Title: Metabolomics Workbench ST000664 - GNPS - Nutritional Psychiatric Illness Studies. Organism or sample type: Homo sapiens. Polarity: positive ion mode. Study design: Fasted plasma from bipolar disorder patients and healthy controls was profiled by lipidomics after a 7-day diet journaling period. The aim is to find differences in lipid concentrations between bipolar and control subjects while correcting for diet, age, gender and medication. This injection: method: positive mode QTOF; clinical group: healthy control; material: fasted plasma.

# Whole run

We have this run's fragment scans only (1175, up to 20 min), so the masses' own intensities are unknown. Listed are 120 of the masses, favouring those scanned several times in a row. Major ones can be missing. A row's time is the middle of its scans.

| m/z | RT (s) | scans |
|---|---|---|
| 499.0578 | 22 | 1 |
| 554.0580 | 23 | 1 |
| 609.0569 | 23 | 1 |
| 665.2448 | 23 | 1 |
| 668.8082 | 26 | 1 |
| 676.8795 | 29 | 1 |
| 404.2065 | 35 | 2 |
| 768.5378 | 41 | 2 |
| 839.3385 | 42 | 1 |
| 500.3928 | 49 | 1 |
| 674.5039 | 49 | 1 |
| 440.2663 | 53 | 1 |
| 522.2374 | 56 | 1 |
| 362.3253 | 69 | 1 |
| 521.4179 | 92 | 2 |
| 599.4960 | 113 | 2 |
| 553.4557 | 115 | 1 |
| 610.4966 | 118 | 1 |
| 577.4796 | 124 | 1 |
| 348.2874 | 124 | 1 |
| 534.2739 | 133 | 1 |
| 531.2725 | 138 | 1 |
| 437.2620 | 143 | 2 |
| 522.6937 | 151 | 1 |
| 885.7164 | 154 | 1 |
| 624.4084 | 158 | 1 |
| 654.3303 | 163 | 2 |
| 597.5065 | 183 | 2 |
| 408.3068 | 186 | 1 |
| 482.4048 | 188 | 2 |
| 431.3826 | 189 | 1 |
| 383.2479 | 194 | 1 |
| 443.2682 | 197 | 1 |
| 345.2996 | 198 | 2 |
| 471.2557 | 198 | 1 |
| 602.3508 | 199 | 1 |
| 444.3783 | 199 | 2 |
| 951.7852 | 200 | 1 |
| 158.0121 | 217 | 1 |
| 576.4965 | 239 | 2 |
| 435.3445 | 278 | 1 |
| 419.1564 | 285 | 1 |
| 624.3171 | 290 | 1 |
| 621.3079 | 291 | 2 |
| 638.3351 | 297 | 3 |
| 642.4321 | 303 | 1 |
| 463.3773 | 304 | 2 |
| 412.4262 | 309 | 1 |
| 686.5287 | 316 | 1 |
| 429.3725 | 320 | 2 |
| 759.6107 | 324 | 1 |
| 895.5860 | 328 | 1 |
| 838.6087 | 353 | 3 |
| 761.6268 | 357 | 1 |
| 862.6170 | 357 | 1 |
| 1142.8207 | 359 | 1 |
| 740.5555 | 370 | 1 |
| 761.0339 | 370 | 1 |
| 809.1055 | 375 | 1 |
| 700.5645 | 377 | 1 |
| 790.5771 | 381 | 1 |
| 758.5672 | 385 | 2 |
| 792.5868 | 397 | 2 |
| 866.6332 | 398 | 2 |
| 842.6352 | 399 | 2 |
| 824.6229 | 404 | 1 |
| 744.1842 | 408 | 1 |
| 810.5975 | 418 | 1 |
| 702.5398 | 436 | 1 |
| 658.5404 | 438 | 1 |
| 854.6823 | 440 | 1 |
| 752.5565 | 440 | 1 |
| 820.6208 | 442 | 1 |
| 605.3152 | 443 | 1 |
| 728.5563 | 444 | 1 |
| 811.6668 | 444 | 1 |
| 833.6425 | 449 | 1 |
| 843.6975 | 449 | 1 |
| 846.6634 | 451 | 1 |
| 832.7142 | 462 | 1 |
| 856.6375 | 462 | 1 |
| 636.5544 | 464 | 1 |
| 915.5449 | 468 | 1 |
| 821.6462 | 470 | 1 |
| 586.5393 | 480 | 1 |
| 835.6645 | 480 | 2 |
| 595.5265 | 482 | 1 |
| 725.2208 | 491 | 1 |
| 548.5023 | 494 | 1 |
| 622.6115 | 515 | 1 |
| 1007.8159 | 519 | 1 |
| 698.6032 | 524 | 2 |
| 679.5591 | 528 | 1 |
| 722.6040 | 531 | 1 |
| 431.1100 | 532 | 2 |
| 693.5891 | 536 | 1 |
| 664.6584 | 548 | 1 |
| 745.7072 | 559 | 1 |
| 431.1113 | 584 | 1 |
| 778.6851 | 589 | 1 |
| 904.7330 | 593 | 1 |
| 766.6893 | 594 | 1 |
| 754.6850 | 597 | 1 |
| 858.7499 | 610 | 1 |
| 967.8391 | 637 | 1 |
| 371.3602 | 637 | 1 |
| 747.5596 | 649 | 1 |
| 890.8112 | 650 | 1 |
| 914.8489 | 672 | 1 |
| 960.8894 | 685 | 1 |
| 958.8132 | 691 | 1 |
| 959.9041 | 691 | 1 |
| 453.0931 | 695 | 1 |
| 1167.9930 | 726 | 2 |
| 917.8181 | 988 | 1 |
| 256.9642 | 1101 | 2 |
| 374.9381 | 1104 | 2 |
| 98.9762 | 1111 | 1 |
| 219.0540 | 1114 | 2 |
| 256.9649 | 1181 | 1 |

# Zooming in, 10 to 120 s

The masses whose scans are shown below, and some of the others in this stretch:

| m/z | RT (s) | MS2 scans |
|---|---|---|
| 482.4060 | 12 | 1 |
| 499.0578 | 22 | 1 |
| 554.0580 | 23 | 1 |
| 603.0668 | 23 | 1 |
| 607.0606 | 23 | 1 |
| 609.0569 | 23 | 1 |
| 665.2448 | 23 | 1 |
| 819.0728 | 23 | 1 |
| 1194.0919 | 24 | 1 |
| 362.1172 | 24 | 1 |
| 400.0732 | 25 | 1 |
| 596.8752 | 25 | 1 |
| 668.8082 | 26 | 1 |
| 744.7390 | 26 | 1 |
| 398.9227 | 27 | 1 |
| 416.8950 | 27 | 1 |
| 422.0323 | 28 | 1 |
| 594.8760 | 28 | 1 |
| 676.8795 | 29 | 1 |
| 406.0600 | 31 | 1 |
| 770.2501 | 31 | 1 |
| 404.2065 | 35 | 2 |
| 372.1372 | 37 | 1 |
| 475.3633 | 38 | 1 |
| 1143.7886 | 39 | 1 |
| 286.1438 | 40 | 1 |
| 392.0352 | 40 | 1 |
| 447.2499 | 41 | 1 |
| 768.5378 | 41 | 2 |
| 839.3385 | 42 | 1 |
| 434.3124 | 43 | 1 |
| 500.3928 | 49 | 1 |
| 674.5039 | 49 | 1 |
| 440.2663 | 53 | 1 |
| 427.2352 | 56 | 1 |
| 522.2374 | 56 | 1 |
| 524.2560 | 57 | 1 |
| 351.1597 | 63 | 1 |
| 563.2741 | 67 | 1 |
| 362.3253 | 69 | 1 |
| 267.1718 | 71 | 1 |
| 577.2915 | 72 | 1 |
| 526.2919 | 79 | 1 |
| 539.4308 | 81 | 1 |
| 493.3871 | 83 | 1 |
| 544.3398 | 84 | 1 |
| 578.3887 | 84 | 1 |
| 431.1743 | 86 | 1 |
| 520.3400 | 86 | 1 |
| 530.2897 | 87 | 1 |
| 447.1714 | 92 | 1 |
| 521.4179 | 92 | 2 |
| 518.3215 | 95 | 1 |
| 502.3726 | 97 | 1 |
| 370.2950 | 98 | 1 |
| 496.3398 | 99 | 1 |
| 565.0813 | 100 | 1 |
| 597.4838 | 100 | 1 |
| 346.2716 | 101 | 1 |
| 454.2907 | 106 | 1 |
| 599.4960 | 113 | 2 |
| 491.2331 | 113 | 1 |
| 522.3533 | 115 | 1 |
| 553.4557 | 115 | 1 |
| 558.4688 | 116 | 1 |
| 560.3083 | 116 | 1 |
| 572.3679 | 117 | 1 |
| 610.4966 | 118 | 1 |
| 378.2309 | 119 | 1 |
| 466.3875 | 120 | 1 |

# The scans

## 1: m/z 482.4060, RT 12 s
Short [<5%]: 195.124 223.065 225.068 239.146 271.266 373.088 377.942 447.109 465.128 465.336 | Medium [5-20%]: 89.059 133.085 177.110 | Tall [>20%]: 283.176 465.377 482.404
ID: Ion C25H56NO7+, likely [M+NH4]+ of C25H52O7; structure open.
Assigned peaks: 482.404 precursor; 465.377 C25H53O7+ (loss of NH3); 283.176 C12H27O7+ (loss of C13H29N)
Candidates for C25H52O7 [M+NH4]+, with the chance of each: 0.20 CCCCCCCCCCCCCOCCOCCOCCOCCOCCOCCO; 0.10 CCCCCCCCCCCC(C)OCCOCCOCCOCCOCCOCCO (in silico); 0.70 other

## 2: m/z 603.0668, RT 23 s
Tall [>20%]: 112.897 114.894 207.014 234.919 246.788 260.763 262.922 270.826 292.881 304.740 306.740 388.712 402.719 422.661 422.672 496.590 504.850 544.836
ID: Reads as inorganic or metal-containing ion. This scan alone may not settle the call.

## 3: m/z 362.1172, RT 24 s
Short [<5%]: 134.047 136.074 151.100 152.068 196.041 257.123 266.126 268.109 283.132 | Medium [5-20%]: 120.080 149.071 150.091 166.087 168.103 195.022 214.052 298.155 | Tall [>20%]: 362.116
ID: [M+H]+ of C17H19N3O4S: Omeprazole sulfone, COc1ccc2nc(S(=O)(=O)Cc3ncc(C)c(OC)c3C)[nH]c2c1.
Assigned peaks: 362.116 precursor; 298.155 C17H20N3O2+ (loss of O2S); 283.132 C16H17N3O2+•; 268.109 C15H14N3O2+ (loss of C2H6O2S); 214.052 C9H12NO3S+ from *S(=O)(=O)Cc1ncc(C)c(OC)c1C; 168.103 C9H14NO2+ (loss of C8H6N2O2S); 166.087 C9H12NO2+ (loss of C8H8N2O2S); 151.100 C9H13NO+•; 150.091 C9H12NO+ from *Cc1ncc(C)c(OC)c1C; 149.071 C8H9N2O+ from *c1nc2ccc(OC)cc2[nH]1; 134.047 C7H6N2O+•; 120.080 C8H10N+
Candidates for C17H19N3O4S [M+H]+, with the chance of each: 0.92 Omeprazole sulfone, COc1ccc2nc(S(=O)(=O)Cc3ncc(C)c(OC)c3C)[nH]c2c1; 0.08 other

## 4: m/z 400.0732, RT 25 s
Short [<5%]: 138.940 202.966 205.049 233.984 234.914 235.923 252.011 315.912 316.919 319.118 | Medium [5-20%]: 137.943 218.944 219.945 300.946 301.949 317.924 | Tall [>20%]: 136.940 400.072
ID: Comes out with scan 3, and the two masses fit one molecule, C17H19N3O4S, as [M+H]+ there and [M+K]+ here. Going by this scan only: Reads as inorganic or metal-containing ion.

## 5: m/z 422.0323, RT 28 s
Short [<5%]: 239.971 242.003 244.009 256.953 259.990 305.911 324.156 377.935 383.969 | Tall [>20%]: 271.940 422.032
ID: Ranked ion formulas (unconfirmed): C13H18N3O7P2S+ 0.35.

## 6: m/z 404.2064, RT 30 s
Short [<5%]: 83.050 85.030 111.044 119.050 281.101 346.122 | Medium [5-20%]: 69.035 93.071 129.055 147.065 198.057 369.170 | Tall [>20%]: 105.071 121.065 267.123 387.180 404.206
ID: Ion C22H30NO6+, likely [M+NH4]+ of C22H26O6; structure open.
Assigned peaks: 404.206 precursor; 387.180 C22H27O6+ (loss of NH3); 369.170 C22H25O5+ (loss of H2O + NH3); 281.101 C14H17O6+ (loss of C8H13N); 267.123 C14H19O5+ (loss of C8H11NO); 147.065 C6H11O4+; 129.055 C6H9O3+; 121.065 C8H9O+; 105.071 C8H9+; 93.071 C7H9+
Candidates for C22H26O6 [M+NH4]+, with the chance of each: 0.47 Cc1ccc(C2OC3COC(c4ccc(C)cc4)OC3C(C(O)CO)O2)cc1; 0.06 Cc1cccc(C2OC3COC(c4cccc(C)c4)OC3C(C(O)CO)O2)c1; 0.05 Cc1ccccc1C1OC2COC(c3ccccc3C)OC2C(C(O)CO)O1; 0.04 Cc1ccc(C2OCC(C3OC(c4ccc(C)cc4)OC3C(O)CO)O2)cc1; 0.38 other

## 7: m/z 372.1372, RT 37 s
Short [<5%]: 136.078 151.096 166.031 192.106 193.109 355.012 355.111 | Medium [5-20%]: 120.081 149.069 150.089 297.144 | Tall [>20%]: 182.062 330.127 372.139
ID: Losses from the precursor: C2H2O to 330.127. Small ions: 120.081 C8H10N+.

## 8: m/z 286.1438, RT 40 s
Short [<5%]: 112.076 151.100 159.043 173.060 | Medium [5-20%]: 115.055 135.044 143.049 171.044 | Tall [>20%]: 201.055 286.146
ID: Neutral formula C17H19NO3 ([M+H]+); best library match Piperine, SMILES O=C(C=CC=Cc1ccc2c(c1)OCO2)N1CCCCC1. Isomers are not excluded.
Assigned peaks: 286.146 precursor; 201.055 C12H9O3+ from *C(=O)C=CC=Cc1ccc2c(c1)OCO2; 173.060 C11H9O2+ from *C=CC=Cc1ccc2c(c1)OCO2; 171.044 C11H7O2+ (loss of C6H13NO); 143.049 C10H7O+ (loss of C7H13NO2); 135.044 C8H7O2+ (loss of C9H13NO); 115.055 C9H7+ (loss of C8H13NO3)

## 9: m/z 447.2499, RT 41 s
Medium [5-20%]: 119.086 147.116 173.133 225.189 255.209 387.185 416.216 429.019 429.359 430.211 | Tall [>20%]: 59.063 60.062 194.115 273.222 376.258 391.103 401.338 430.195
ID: Small ions: 173.133 C13H17+, 119.086 C9H11+.

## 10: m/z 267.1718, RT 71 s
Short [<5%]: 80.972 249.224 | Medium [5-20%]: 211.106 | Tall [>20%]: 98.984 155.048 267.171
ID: [M+H]+ of C12H27O4P: Tributyl phosphate, CCCCOP(=O)(OCCCC)OCCCC.
Assigned peaks: 267.171 precursor; 155.048 C4H12O4P+ (loss of C8H16); 98.984 H4O4P+ (loss of C12H24)
Candidates for C12H27O4P [M+H]+, with the chance of each: 0.92 Tributyl phosphate, CCCCOP(=O)(OCCCC)OCCCC; 0.08 other

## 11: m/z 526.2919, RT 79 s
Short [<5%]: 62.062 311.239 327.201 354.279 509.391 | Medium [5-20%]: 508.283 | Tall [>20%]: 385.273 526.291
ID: lysophosphatidylethanolamine; LPE 22:6; C27H44NO7P; [M+H]+. The chain is known only by its carbons and double bonds.
Assigned peaks: 526.291 precursor; 508.283 C27H43NO6P+ (loss of H2O); 385.273 C25H37O3+ (loss of C2H8NO4P)

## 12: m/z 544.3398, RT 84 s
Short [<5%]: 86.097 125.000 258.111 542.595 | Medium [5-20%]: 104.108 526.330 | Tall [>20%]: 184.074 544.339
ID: Level 3: LPC 20:4 | C28H50NO7P | [M+H]+. Double-bond position and branching are not determined.
Assigned peaks: 544.339 precursor; 526.330 C28H49NO6P+ (loss of H2O); 184.074 C5H15NO4P+; 125.000 C2H6O4P+; 104.108 C5H14NO+; 86.097 C5H12N+

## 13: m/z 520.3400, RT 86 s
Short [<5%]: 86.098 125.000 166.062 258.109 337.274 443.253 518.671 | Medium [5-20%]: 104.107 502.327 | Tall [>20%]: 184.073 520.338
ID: Level 3: LPC 18:2 | C26H50NO7P | [M+H]+. Double-bond position and branching are not determined.
Assigned peaks: 520.338 precursor; 502.327 C26H49NO6P+ (loss of H2O); 184.073 C5H15NO4P+; 125.000 C2H6O4P+; 104.107 C5H14NO+; 86.098 C5H12N+

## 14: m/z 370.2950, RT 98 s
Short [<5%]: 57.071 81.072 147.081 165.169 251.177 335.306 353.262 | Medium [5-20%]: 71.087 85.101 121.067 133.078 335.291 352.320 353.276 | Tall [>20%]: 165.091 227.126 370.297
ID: Ion formula C21H40NO4+; adduct and structure open. This scan alone may not settle the call.

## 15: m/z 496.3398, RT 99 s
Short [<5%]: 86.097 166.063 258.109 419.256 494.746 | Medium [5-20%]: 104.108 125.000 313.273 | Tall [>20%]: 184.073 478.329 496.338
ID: Lipid: LPC 16:0 (C24H50NO7P, [M+H]+). The spectrum gives chain length, not branching or attachment site.
Assigned peaks: 496.338 precursor; 478.329 C24H49NO6P+ (loss of H2O); 313.273 C19H37O3+ (loss of C5H14NO4P); 184.073 C5H15NO4P+; 125.000 C2H6O4P+; 104.108 C5H14NO+; 86.097 C5H12N+

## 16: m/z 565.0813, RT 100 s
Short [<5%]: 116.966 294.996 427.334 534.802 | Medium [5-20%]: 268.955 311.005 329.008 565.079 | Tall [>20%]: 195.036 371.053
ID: Ranked ion formulas (unconfirmed): C16H27N2O16P2+ 0.30.

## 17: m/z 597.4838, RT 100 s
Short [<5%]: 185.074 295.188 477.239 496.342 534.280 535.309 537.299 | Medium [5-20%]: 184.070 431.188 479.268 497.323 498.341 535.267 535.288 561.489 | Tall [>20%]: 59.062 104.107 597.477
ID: Small ions: 104.107 C5H14NO+. Commonly read as 104.107 (choline), though other structures fit.

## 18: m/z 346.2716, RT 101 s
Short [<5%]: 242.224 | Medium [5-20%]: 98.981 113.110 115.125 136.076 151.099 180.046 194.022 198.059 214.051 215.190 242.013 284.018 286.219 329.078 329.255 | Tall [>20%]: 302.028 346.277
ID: Tentative composition C22H36NO2+. This scan alone may not settle the call.

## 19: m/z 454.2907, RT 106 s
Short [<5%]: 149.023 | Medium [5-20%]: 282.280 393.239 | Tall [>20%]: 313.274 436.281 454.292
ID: Lipid: LPE 16:0 (C21H44NO7P, [M+H]+). The spectrum gives chain length, not branching or attachment site.
Assigned peaks: 454.292 precursor; 436.281 C21H43NO6P+ (loss of H2O); 393.239 C19H38O6P+ (loss of C2H7NO); 313.274 C19H37O3+ (loss of C2H8NO4P); 282.280 C18H36NO+ (loss of C3H9O6P)

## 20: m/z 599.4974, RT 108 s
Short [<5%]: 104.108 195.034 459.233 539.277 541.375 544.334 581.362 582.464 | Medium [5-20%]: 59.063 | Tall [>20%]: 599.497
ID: Tentative composition C34H67N2O6+. This ion alone may not settle the call.

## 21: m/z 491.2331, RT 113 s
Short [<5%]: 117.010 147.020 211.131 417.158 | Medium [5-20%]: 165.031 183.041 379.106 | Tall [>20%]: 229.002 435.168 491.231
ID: Tentative composition C23H41O7P2+.
Assigned peaks: 491.231 precursor; 435.168 C19H33O7P2+ (loss of C4H8); 379.106 C15H25O7P2+ (loss of C8H16); 229.002 C5H11O6P2+; 165.031 C5H10O4P+

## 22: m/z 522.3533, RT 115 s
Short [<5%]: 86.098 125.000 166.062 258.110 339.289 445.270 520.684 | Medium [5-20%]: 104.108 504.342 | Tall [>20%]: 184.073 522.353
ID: LPC 18:1, C26H52NO7P, [M+H]+; lysophosphatidylcholine by its class-specific fragments.
Assigned peaks: 522.353 precursor; 504.342 C26H51NO6P+ (loss of H2O); 339.289 C21H39O3+ (loss of C5H14NO4P); 184.073 C5H15NO4P+; 125.000 C2H6O4P+; 104.108 C5H14NO+

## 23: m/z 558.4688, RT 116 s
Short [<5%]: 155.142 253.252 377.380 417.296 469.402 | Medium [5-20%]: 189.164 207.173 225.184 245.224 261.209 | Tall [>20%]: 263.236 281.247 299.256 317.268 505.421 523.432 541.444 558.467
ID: Tentative composition C32H64NO6+.
Assigned peaks: 558.467 precursor; 541.444 C32H61O6+ (loss of NH3); 523.432 C32H59O5+ (loss of H2O + NH3); 317.268 C18H37O4+; 299.256 C18H35O3+; 281.247 C18H33O2+; 263.236 C18H31O+; 225.184 C14H25O2+; 207.173 C14H23O+; 189.164 C14H21+

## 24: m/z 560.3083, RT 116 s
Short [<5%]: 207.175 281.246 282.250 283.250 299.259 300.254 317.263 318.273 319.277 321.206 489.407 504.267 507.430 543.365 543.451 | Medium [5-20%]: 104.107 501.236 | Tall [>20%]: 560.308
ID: Elutes with scan 22, and together they fit one molecule, C26H52NO7P, as [M+H]+ there and [M+K]+ here. Tentatively the lipid LPC 18:1 (C26H52NO7P, [M+K]+). This scan alone may not settle the call.
Assigned peaks: 560.308 precursor; 501.236 C23H43KO7P+ (loss of C3H9N); 300.254 C17H34NO3+; 299.259 C18H35O3+; 281.246 C18H33O2+; 207.175 C14H23O+; 104.107 C5H14NO+

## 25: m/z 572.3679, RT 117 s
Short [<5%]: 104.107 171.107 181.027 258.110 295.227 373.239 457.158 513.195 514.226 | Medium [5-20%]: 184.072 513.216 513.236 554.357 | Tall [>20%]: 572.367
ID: [M+H]+ of LPC 22:4, C30H54NO7P (rule-based lipid annotation).
Assigned peaks: 572.367 precursor; 554.357 C30H53NO6P+ (loss of H2O); 295.227 C18H31O3+; 258.110 C8H21NO6P+; 184.072 C5H15NO4P+; 104.107 C5H14NO+

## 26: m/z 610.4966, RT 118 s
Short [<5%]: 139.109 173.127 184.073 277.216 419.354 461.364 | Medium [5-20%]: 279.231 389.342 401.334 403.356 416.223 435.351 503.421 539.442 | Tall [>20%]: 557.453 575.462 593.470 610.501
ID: Tentative composition C36H68NO6+. This scan alone may not settle the call.

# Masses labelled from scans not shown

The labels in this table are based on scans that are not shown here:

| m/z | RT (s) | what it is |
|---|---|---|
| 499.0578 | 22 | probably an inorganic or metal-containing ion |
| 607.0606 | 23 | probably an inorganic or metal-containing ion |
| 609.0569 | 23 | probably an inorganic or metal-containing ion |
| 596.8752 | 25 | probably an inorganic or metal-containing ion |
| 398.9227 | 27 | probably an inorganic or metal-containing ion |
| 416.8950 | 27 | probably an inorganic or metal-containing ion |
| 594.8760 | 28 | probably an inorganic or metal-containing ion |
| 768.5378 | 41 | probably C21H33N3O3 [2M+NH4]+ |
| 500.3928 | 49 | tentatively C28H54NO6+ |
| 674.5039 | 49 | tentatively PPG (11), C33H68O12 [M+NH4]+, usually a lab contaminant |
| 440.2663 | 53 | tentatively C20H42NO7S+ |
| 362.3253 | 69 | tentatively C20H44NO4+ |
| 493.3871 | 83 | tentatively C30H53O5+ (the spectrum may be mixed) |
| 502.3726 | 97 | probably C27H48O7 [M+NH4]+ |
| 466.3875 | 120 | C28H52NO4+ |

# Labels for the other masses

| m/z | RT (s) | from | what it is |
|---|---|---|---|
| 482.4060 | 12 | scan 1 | probably C25H52O7 [M+NH4]+ |
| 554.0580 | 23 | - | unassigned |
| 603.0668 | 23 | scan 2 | probably an inorganic or metal-containing ion |
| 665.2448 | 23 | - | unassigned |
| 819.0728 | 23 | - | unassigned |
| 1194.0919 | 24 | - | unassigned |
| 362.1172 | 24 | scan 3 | Omeprazole sulfone, C17H19N3O4S [M+H]+ |
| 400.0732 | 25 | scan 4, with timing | probably [M+K]+ of the molecule that gives 362.1172 (Omeprazole sulfone) |
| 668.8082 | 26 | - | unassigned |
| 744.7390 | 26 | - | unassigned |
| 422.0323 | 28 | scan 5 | unassigned |
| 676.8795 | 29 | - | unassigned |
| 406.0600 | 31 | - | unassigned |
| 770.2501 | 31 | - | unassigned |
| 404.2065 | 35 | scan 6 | probably C22H26O6 [M+NH4]+ |
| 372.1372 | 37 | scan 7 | unassigned |
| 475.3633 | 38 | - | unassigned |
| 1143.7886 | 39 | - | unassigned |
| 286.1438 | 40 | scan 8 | putatively Piperine, C17H19NO3 [M+H]+ |
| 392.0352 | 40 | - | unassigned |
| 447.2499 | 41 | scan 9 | unassigned |
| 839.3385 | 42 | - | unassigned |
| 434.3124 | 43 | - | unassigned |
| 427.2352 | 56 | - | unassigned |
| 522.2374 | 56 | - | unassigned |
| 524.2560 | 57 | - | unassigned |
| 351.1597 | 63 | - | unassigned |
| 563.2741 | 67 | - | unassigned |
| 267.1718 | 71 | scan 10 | Tributyl phosphate, C12H27O4P [M+H]+, usually a lab contaminant |
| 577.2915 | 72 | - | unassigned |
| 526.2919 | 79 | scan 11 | LPE 22:6, C27H44NO7P [M+H]+ |
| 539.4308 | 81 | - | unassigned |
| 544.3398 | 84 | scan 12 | LPC 20:4, C28H50NO7P [M+H]+ |
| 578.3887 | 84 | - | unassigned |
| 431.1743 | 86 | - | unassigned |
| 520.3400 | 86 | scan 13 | LPC 18:2, C26H50NO7P [M+H]+ |
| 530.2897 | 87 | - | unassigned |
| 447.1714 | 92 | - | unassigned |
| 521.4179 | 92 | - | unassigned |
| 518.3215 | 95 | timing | probably [M+Na]+ of the molecule that gives 496.3398 (LPC 16:0) |
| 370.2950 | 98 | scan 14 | probably C21H40NO4+ |
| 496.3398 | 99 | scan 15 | LPC 16:0, C24H50NO7P [M+H]+ |
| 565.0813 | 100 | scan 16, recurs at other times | unassigned (perhaps background, or a peak's tail) |
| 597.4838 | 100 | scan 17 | unassigned |
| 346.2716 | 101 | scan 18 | tentatively C22H36NO2+ |
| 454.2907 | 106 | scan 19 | LPE 16:0, C21H44NO7P [M+H]+ |
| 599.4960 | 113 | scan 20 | tentatively C34H67N2O6+ |
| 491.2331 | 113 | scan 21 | tentatively C23H41O7P2+ |
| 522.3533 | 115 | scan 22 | LPC 18:1, C26H52NO7P [M+H]+ |
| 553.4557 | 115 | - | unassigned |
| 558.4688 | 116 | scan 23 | tentatively C32H64NO6+ |
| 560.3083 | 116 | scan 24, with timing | probably [M+K]+ of the molecule that gives 522.3533 (LPC 18:1) |
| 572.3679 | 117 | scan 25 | LPC 22:4, C30H54NO7P [M+H]+ |
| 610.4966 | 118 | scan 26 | tentatively C36H68NO6+ |
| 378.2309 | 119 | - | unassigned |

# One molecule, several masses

- At 24 s, 2 masses probably come from one molecule, Omeprazole sulfone (C17H19N3O4S): 362.1172 [M+H]+ and 400.0732 [M+K]+.
- At 99 s, 2 masses probably come from one molecule, LPC 16:0 (C24H50NO7P): 496.3398 [M+H]+ and 518.3215 [M+Na]+.
- At 115 s, 2 masses probably come from one molecule, LPC 18:1 (C26H52NO7P): 522.3533 [M+H]+ and 560.3083 [M+K]+.